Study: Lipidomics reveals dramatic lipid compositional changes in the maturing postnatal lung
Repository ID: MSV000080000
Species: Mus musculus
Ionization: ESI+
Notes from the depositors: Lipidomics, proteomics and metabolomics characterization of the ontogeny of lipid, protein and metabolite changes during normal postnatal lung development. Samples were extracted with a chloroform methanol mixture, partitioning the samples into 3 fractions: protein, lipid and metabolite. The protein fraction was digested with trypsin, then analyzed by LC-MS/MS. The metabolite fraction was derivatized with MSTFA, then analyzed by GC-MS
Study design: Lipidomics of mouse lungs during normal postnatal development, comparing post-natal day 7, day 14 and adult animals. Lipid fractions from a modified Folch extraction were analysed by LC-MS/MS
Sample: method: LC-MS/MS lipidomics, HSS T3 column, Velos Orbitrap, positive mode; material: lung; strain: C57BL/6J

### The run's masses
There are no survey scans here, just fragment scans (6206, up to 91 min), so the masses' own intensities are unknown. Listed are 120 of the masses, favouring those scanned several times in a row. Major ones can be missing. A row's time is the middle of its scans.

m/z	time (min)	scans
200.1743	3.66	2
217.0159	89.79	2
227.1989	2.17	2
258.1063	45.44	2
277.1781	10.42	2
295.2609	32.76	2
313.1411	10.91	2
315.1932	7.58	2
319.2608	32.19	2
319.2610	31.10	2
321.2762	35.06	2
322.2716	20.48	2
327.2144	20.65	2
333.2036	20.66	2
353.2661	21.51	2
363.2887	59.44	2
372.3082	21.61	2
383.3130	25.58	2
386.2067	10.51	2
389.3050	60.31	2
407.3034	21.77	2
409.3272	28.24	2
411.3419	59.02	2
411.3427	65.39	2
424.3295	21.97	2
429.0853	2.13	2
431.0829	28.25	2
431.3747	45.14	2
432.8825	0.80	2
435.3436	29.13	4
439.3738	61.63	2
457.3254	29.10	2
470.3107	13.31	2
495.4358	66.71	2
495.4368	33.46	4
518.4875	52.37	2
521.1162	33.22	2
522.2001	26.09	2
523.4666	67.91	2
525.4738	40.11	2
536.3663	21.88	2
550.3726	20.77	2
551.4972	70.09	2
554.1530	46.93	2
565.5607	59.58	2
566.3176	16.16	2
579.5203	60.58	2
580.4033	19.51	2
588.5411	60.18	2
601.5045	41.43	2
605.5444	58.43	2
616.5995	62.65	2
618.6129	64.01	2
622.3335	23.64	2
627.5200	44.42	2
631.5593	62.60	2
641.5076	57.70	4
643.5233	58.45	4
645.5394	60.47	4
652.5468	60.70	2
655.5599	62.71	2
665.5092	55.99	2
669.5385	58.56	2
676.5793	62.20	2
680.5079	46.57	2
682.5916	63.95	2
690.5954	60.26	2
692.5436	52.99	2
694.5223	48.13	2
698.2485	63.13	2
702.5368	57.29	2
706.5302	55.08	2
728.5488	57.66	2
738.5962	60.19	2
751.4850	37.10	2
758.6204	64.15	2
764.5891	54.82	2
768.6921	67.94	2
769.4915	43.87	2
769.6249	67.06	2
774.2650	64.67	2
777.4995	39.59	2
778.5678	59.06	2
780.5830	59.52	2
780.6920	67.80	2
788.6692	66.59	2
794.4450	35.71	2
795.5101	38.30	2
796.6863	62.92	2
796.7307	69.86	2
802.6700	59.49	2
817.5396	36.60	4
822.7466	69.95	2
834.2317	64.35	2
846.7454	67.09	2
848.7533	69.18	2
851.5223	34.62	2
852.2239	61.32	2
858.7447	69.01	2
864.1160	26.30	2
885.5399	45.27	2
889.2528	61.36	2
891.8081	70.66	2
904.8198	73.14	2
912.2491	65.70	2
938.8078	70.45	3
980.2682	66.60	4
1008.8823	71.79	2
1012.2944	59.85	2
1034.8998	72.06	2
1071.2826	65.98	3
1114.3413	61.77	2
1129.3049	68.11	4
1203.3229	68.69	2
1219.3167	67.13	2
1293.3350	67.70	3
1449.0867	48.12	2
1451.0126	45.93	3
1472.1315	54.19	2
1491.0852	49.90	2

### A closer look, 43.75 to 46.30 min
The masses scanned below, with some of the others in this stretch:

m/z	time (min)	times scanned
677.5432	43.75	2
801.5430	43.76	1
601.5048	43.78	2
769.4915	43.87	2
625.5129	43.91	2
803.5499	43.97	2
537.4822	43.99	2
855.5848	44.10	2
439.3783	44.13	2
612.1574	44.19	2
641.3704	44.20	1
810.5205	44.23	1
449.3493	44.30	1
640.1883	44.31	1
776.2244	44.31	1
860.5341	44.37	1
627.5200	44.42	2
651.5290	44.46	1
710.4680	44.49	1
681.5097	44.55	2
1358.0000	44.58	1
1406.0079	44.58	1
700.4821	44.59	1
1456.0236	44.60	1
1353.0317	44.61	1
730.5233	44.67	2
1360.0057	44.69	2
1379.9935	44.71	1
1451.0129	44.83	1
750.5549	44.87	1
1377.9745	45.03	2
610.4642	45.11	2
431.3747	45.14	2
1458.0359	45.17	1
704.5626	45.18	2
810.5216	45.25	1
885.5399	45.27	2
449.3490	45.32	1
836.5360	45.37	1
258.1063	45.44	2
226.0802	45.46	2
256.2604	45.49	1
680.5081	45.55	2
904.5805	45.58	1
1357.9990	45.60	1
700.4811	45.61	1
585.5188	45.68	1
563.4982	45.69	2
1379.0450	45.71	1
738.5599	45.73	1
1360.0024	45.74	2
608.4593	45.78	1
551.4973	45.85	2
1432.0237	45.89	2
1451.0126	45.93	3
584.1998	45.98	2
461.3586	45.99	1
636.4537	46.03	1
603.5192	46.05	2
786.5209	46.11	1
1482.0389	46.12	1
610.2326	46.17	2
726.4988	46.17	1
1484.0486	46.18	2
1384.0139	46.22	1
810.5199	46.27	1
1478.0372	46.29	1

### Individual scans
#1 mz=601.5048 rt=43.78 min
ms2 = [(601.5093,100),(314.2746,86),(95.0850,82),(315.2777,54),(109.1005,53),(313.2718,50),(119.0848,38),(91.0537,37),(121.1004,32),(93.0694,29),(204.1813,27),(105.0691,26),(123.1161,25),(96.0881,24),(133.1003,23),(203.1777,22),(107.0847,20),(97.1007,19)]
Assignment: By mass alone: 133.1003 C10H13+, 123.1161 C9H15+, 121.1004 C9H13+, 119.0848 C9H11+, 109.1005 C8H13+, 107.0847 C8H11+, 105.0691 C8H9+, 97.1007 C7H13+, 95.0850 C7H11+, 93.0694 C7H9+, 91.0537 C7H7+. Possible markers: 91.0537 (benzyl or tropylium).

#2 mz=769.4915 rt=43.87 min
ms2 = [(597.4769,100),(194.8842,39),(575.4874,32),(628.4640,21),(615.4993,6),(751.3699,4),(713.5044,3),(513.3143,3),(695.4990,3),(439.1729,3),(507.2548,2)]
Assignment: Ion formula probably C40H75NaO10P+.

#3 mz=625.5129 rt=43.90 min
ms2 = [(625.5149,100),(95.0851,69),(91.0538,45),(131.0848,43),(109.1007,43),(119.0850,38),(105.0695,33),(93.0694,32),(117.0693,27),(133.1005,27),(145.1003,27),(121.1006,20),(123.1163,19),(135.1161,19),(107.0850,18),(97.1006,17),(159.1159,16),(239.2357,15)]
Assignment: Likely formula C41H70O5 ([M+H-H2O]+, ion C41H69O4+). Estimated probability 0.98. Likely class: Glycerolipids.
Annotated peaks:
  625.5149 C41H69O4+ (precursor)
  239.2357 C16H31O+
  159.1159 C12H15+
  145.1003 C11H13+
  135.1161 C10H15+
  133.1005 C10H13+
  131.0848 C10H11+
  123.1163 C9H15+
  121.1006 C9H13+
  119.0850 C9H11+
  117.0693 C9H9+
  109.1007 C8H13+
  107.0850 C8H11+
  105.0695 C8H9+
  97.1006 C7H13+
  95.0851 C7H11+
  93.0694 C7H9+
  91.0538 C7H7+

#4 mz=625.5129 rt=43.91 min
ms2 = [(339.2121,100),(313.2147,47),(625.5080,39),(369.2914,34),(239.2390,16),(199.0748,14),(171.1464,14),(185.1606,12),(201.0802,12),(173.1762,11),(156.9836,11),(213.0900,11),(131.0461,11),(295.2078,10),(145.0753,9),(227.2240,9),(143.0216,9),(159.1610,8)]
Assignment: Ion formula C41H69O4+; adduct and structure open. This scan alone may not settle the call.

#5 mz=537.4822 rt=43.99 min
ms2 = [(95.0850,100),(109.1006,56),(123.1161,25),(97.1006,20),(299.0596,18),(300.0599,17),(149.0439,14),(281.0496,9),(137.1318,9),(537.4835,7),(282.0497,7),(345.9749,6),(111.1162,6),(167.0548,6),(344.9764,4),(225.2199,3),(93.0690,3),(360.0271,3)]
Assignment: Ion formula probably C34H65O4+.
Annotated peaks:
  537.4835 C34H65O4+ (precursor)
  137.1318 C10H17+
  123.1161 C9H15+
  111.1162 C8H15+
  109.1006 C8H13+
  97.1006 C7H13+
  95.0850 C7H11+

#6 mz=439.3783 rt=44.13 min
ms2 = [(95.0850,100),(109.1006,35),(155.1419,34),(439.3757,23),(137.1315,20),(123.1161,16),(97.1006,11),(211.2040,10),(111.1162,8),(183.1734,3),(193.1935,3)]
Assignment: By mass alone: 137.1315 C10H17+, 123.1161 C9H15+, 111.1162 C8H15+, 109.1006 C8H13+, 97.1006 C7H13+, 95.0850 C7H11+.

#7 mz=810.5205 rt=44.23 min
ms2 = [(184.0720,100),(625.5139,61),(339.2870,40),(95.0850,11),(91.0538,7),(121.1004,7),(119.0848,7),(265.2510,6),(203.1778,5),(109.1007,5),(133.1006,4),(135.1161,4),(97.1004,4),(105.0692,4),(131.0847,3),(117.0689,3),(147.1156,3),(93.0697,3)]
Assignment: [M+H]+ of PS 38:5, C44H76NO10P (rule-based lipid annotation).
Annotated peaks:
  339.2870 C21H39O3+
  265.2510 C18H33O+
  203.1778 C15H23+
  135.1161 C10H15+
  133.1006 C10H13+
  121.1004 C9H13+
  119.0848 C9H11+
  109.1007 C8H13+
  95.0850 C7H11+
  91.0538 C7H7+

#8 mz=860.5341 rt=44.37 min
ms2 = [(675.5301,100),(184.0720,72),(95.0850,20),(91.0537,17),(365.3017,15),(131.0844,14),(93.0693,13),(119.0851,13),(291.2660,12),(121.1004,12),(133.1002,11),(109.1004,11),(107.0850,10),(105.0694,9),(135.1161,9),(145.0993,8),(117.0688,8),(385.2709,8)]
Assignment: Level 3: PS 42:8 | C48H78NO10P | [M+H]+. Only the total of carbons and double bonds is known.
Annotated peaks:
  365.3017 C23H41O3+
  291.2660 C20H35O+
  145.0993 C11H13+
  135.1161 C10H15+
  133.1002 C10H13+
  131.0844 C10H11+
  121.1004 C9H13+
  119.0851 C9H11+
  117.0688 C9H9+
  109.1004 C8H13+
  107.0850 C8H11+
  105.0694 C8H9+
  95.0850 C7H11+
  93.0693 C7H9+
  91.0537 C7H7+

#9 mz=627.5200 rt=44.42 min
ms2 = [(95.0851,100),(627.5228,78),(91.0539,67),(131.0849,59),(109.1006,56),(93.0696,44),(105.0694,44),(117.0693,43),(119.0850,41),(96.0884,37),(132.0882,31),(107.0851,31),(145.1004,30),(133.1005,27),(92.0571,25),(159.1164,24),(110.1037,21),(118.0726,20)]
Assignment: By mass alone: 159.1164 C12H15+, 145.1004 C11H13+, 133.1005 C10H13+, 131.0849 C10H11+, 119.0850 C9H11+, 117.0693 C9H9+, 109.1006 C8H13+, 107.0851 C8H11+, 105.0694 C8H9+, 95.0851 C7H11+, 93.0696 C7H9+, 91.0539 C7H7+. Possible markers: 91.0539 (benzyl or tropylium).

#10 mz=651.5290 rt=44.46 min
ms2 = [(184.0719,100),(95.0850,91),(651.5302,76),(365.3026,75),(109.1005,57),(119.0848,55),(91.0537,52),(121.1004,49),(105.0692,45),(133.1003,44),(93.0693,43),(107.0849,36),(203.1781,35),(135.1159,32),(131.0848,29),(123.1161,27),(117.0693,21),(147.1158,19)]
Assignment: Formula only (level 4): ion C43H71O4+; adduct uncertain.
Annotated peaks:
  651.5302 C43H71O4+ (precursor)
  365.3026 C23H41O3+
  203.1781 C15H23+
  147.1158 C11H15+
  135.1159 C10H15+
  133.1003 C10H13+
  131.0848 C10H11+
  123.1161 C9H15+
  121.1004 C9H13+
  119.0848 C9H11+
  117.0693 C9H9+
  109.1005 C8H13+
  107.0849 C8H11+
  105.0692 C8H9+
  95.0850 C7H11+
  93.0693 C7H9+
  91.0537 C7H7+

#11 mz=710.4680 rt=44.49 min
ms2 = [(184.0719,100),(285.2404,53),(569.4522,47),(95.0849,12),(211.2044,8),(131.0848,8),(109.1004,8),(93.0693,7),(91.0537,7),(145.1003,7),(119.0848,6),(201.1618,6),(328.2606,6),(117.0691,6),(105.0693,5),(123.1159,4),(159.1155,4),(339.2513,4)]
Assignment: Ion formula C39H69NO8P+; adduct and structure open. Estimated probability 0.99. Likely class: Glycerophospholipids.
Annotated peaks:
  569.4522 C37H61O4+
  339.2513 C20H35O4+
  328.2606 C22H34NO+
  285.2404 C17H33O3+
  211.2044 C14H27O+
  201.1618 C15H21+
  184.0719 C5H15NO4P+
  159.1155 C12H15+
  145.1003 C11H13+
  131.0848 C10H11+
  123.1159 C9H15+
  119.0848 C9H11+
  117.0691 C9H9+
  109.1004 C8H13+
  105.0693 C8H9+
  95.0849 C7H11+
  93.0693 C7H9+
  91.0537 C7H7+

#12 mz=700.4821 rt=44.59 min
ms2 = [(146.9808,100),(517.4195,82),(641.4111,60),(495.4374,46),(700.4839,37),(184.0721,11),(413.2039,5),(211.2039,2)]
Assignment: Likely formula C36H72NO8P ([M+Na]+, ion C36H72NNaO8P+). Estimated probability 0.98. Likely class: Glycerophospholipids.
Annotated peaks:
  700.4839 C36H72NNaO8P+ (precursor)
  641.4111 C33H63NaO8P+ (C3H9N lost)
  413.2039 C19H35NaO6P+
  146.9808 C2H5NaO4P+

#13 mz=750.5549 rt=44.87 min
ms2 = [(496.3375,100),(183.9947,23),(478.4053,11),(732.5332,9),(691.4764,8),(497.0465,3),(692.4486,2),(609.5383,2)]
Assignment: Ranked ion formulas (unconfirmed): C40H81NO9P+ 0.16.

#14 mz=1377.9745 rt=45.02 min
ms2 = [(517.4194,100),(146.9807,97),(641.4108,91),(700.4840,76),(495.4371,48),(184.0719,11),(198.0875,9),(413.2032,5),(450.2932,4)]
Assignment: Ion formula probably C72H144N2NaO16P2+. Estimated probability 0.75. Likely class: Glycerophospholipids.
Annotated peaks:
  146.9807 C2H5NaO4P+

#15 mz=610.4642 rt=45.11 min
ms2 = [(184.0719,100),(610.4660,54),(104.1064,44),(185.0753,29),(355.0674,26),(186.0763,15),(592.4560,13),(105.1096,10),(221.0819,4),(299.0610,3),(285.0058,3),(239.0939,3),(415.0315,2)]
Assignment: Likely the lipid LPC 24:0 (C32H66NO7P, [M+H]+). The selected precursor is its M+2 isotope peak. Estimated probability 0.75.

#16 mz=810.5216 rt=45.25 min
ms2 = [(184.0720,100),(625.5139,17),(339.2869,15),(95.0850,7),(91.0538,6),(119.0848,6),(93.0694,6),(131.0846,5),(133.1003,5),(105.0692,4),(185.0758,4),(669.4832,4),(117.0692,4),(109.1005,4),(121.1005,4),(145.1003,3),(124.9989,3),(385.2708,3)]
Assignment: Likely formula C44H76NO10P ([M+H]+, ion C44H77NO10P+). Estimated probability 0.98. Likely class: Glycerophospholipids.
Annotated peaks:
  669.4832 C38H70O7P+
  339.2869 C21H39O3+
  184.0720 C5H15NO4P+
  133.1003 C10H13+
  131.0846 C10H11+
  119.0848 C9H11+
  105.0692 C8H9+
  95.0850 C7H11+
  93.0694 C7H9+
  91.0538 C7H7+

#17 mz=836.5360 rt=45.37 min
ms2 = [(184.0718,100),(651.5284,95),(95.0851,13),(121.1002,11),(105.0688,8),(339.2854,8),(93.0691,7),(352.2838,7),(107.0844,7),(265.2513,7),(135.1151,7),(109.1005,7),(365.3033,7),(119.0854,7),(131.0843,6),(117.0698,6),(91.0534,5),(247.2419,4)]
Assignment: phosphatidylserine; PS 40:6; C46H78NO10P; [M+H]+. Sum composition; the individual chains are not resolved.
Annotated peaks:
  365.3033 C23H41O3+
  352.2838 C21H38NO3+
  339.2854 C21H39O3+
  265.2513 C18H33O+
  247.2419 C18H31+
  135.1151 C10H15+
  131.0843 C10H11+
  121.1002 C9H13+
  119.0854 C9H11+
  117.0698 C9H9+
  109.1005 C8H13+
  107.0844 C8H11+
  105.0688 C8H9+
  95.0851 C7H11+
  93.0691 C7H9+
  91.0534 C7H7+

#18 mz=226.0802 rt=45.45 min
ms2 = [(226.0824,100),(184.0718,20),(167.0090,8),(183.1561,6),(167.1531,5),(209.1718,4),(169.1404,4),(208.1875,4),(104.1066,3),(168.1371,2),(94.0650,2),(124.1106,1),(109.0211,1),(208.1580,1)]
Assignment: By mass alone: 94.0650 C6H8N+.

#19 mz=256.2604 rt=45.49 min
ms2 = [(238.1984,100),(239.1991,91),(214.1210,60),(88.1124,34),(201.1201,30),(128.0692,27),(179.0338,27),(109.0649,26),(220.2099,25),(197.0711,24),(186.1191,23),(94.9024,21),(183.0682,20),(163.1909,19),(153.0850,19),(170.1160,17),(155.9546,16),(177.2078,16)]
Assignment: Not annotated.

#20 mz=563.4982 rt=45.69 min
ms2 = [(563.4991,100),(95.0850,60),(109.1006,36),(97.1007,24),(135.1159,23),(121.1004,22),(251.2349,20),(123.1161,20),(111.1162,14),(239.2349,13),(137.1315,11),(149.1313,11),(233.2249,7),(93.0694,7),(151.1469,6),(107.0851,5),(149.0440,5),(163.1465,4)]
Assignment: Ion formula probably C36H67O4+.
Annotated peaks:
  563.4991 C36H67O4+ (precursor)
  251.2349 C17H31O+
  239.2349 C16H31O+
  233.2249 C17H29+
  163.1465 C12H19+
  151.1469 C11H19+
  149.1313 C11H17+
  137.1315 C10H17+
  135.1159 C10H15+
  123.1161 C9H15+
  121.1004 C9H13+
  111.1162 C8H15+
  109.1006 C8H13+
  107.0851 C8H11+
  97.1007 C7H13+
  95.0850 C7H11+
  93.0694 C7H9+

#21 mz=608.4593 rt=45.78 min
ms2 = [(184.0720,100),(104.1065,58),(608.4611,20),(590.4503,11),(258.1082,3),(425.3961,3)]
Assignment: LPC 24:0, C32H66NO7P, [M+H]+; lysophosphatidylcholine by its class-specific fragments.
Annotated peaks:
  608.4611 C32H67NO7P+ (precursor)
  590.4503 C32H65NO6P+ (H2O lost)
  184.0720 C5H15NO4P+
  104.1065 C5H14NO+

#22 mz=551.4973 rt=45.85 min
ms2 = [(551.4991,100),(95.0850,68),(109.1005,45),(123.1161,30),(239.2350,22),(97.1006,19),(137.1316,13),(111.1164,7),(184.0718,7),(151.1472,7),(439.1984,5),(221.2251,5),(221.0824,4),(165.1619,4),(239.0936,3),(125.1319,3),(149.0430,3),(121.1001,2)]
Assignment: Ion formula C35H67O4+; adduct and structure open. Estimated probability 1.00. Likely class: Glycerolipids.
Annotated peaks:
  551.4991 C35H67O4+ (precursor)
  239.2350 C16H31O+
  221.2251 C16H29+
  165.1619 C12H21+
  151.1472 C11H19+
  137.1316 C10H17+
  125.1319 C9H17+
  123.1161 C9H15+
  111.1164 C8H15+
  109.1005 C8H13+
  97.1006 C7H13+
  95.0850 C7H11+

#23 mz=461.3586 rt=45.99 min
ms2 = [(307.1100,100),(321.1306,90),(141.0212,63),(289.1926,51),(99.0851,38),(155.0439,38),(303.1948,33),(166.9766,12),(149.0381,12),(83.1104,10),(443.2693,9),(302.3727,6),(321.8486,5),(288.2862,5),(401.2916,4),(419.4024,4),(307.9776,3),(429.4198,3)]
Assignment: Ion formula probably C29H49O4+. Some main peaks are unassigned, so the spectrum may be mixed.

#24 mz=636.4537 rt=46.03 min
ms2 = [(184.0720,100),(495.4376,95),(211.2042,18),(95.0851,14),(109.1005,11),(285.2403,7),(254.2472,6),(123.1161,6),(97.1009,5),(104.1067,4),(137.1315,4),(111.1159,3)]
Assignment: Ion formula C33H67NO8P+; adduct and structure open. Estimated probability 1.00. Likely class: Glycerophospholipids.
Annotated peaks:
  495.4376 C31H59O4+
  285.2403 C17H33O3+
  254.2472 C16H32NO+
  211.2042 C14H27O+
  184.0720 C5H15NO4P+
  123.1161 C9H15+
  109.1005 C8H13+
  104.1067 C5H14NO+
  97.1009 C7H13+
  95.0851 C7H11+

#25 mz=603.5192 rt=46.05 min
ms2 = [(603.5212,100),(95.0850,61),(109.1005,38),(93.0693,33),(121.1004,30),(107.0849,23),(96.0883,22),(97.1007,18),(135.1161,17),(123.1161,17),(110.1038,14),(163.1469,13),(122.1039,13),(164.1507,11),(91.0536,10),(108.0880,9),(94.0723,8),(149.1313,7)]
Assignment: By mass alone: 163.1469 C12H19+, 149.1313 C11H17+, 135.1161 C10H15+, 123.1161 C9H15+, 121.1004 C9H13+, 109.1005 C8H13+, 107.0849 C8H11+, 97.1007 C7H13+, 95.0850 C7H11+, 93.0693 C7H9+, 91.0536 C7H7+. Possible markers: 91.0536 (benzyl or tropylium).

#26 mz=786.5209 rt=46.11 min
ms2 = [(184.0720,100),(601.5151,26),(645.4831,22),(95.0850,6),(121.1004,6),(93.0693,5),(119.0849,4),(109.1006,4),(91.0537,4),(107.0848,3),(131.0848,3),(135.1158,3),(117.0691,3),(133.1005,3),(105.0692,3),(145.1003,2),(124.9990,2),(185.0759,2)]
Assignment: Likely formula C42H76NO10P ([M+H]+, ion C42H77NO10P+). Estimated probability 1.00. Likely class: Glycerophospholipids.
Annotated peaks:
  645.4831 C36H70O7P+
  601.5151 C39H69O4+
  184.0720 C5H15NO4P+
  121.1004 C9H13+
  95.0850 C7H11+
  93.0693 C7H9+

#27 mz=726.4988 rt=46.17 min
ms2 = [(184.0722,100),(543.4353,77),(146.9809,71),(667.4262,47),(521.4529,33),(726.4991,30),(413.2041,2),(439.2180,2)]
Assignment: Ion formula C38H74NNaO8P+; adduct and structure open. Estimated probability 0.98. Likely class: Glycerophospholipids.
Annotated peaks:
  726.4991 C38H74NNaO8P+ (precursor)
  667.4262 C35H65NaO8P+ (C3H9N lost)
  146.9809 C2H5NaO4P+

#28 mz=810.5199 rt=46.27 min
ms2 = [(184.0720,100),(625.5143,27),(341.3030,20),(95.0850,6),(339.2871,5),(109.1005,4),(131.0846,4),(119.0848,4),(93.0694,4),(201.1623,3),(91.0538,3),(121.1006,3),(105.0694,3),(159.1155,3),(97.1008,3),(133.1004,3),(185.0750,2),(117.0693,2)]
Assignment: Likely formula C44H76NO10P ([M+H]+, ion C44H77NO10P+). Estimated probability 0.96. Likely class: Glycerophospholipids.
Annotated peaks:
  341.3030 C21H41O3+
  339.2871 C21H39O3+
  184.0720 C5H15NO4P+
  131.0846 C10H11+
  109.1005 C8H13+
  95.0850 C7H11+

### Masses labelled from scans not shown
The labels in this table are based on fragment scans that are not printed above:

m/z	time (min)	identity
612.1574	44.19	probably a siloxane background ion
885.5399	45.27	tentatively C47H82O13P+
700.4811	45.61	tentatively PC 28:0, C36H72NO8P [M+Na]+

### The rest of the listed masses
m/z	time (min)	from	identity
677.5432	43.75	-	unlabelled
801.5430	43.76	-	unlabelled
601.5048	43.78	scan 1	unlabelled
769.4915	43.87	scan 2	tentatively C40H75NaO10P+
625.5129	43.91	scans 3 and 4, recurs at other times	probably C41H70O5 [M+H-H2O]+ (perhaps background, or a peak's tail)
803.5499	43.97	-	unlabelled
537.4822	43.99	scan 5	tentatively C34H65O4+
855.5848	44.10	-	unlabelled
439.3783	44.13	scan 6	unlabelled
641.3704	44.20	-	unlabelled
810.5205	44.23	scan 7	PS 38:5, C44H76NO10P [M+H]+
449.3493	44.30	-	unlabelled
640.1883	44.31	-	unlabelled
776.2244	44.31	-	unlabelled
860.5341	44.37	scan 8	PS 42:8, C48H78NO10P [M+H]+
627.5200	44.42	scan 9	unlabelled
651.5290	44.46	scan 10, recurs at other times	C43H71O4+ (perhaps background, or a peak's tail)
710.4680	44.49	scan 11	C39H69NO8P+
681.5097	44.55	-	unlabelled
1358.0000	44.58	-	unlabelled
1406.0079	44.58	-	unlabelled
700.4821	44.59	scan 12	probably C36H72NO8P [M+Na]+
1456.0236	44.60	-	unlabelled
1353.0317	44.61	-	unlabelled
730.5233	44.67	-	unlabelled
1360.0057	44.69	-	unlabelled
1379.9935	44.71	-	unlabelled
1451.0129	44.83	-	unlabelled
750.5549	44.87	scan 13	unlabelled
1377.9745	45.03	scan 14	tentatively C72H144N2NaO16P2+
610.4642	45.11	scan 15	perhaps an isotope peak of C32H67NO7P+
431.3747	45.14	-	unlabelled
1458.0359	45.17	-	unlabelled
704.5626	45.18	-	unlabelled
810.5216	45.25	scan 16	probably C44H76NO10P [M+H]+
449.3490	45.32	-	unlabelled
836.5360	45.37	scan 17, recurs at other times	PS 40:6, C46H78NO10P [M+H]+ (perhaps background, or a peak's tail)
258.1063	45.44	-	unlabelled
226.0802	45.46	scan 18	unlabelled
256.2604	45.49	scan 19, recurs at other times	unlabelled (perhaps background, or a peak's tail)
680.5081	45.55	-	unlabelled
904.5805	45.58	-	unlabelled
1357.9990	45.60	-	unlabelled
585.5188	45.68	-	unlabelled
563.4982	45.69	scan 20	tentatively C36H67O4+
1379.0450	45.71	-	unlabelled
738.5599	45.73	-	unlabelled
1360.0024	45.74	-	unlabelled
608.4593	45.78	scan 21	LPC 24:0, C32H66NO7P [M+H]+
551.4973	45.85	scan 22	C35H67O4+
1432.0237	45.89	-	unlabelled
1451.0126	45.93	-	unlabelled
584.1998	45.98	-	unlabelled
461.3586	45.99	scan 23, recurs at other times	tentatively C29H49O4+ (the spectrum may be mixed) (perhaps background, or a peak's tail)
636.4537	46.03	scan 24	C33H67NO8P+
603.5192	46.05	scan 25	unlabelled
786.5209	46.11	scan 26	probably C42H76NO10P [M+H]+
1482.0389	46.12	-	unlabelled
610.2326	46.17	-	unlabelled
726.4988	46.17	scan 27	C38H74NNaO8P+
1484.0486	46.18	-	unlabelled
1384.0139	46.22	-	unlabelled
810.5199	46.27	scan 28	probably C44H76NO10P [M+H]+
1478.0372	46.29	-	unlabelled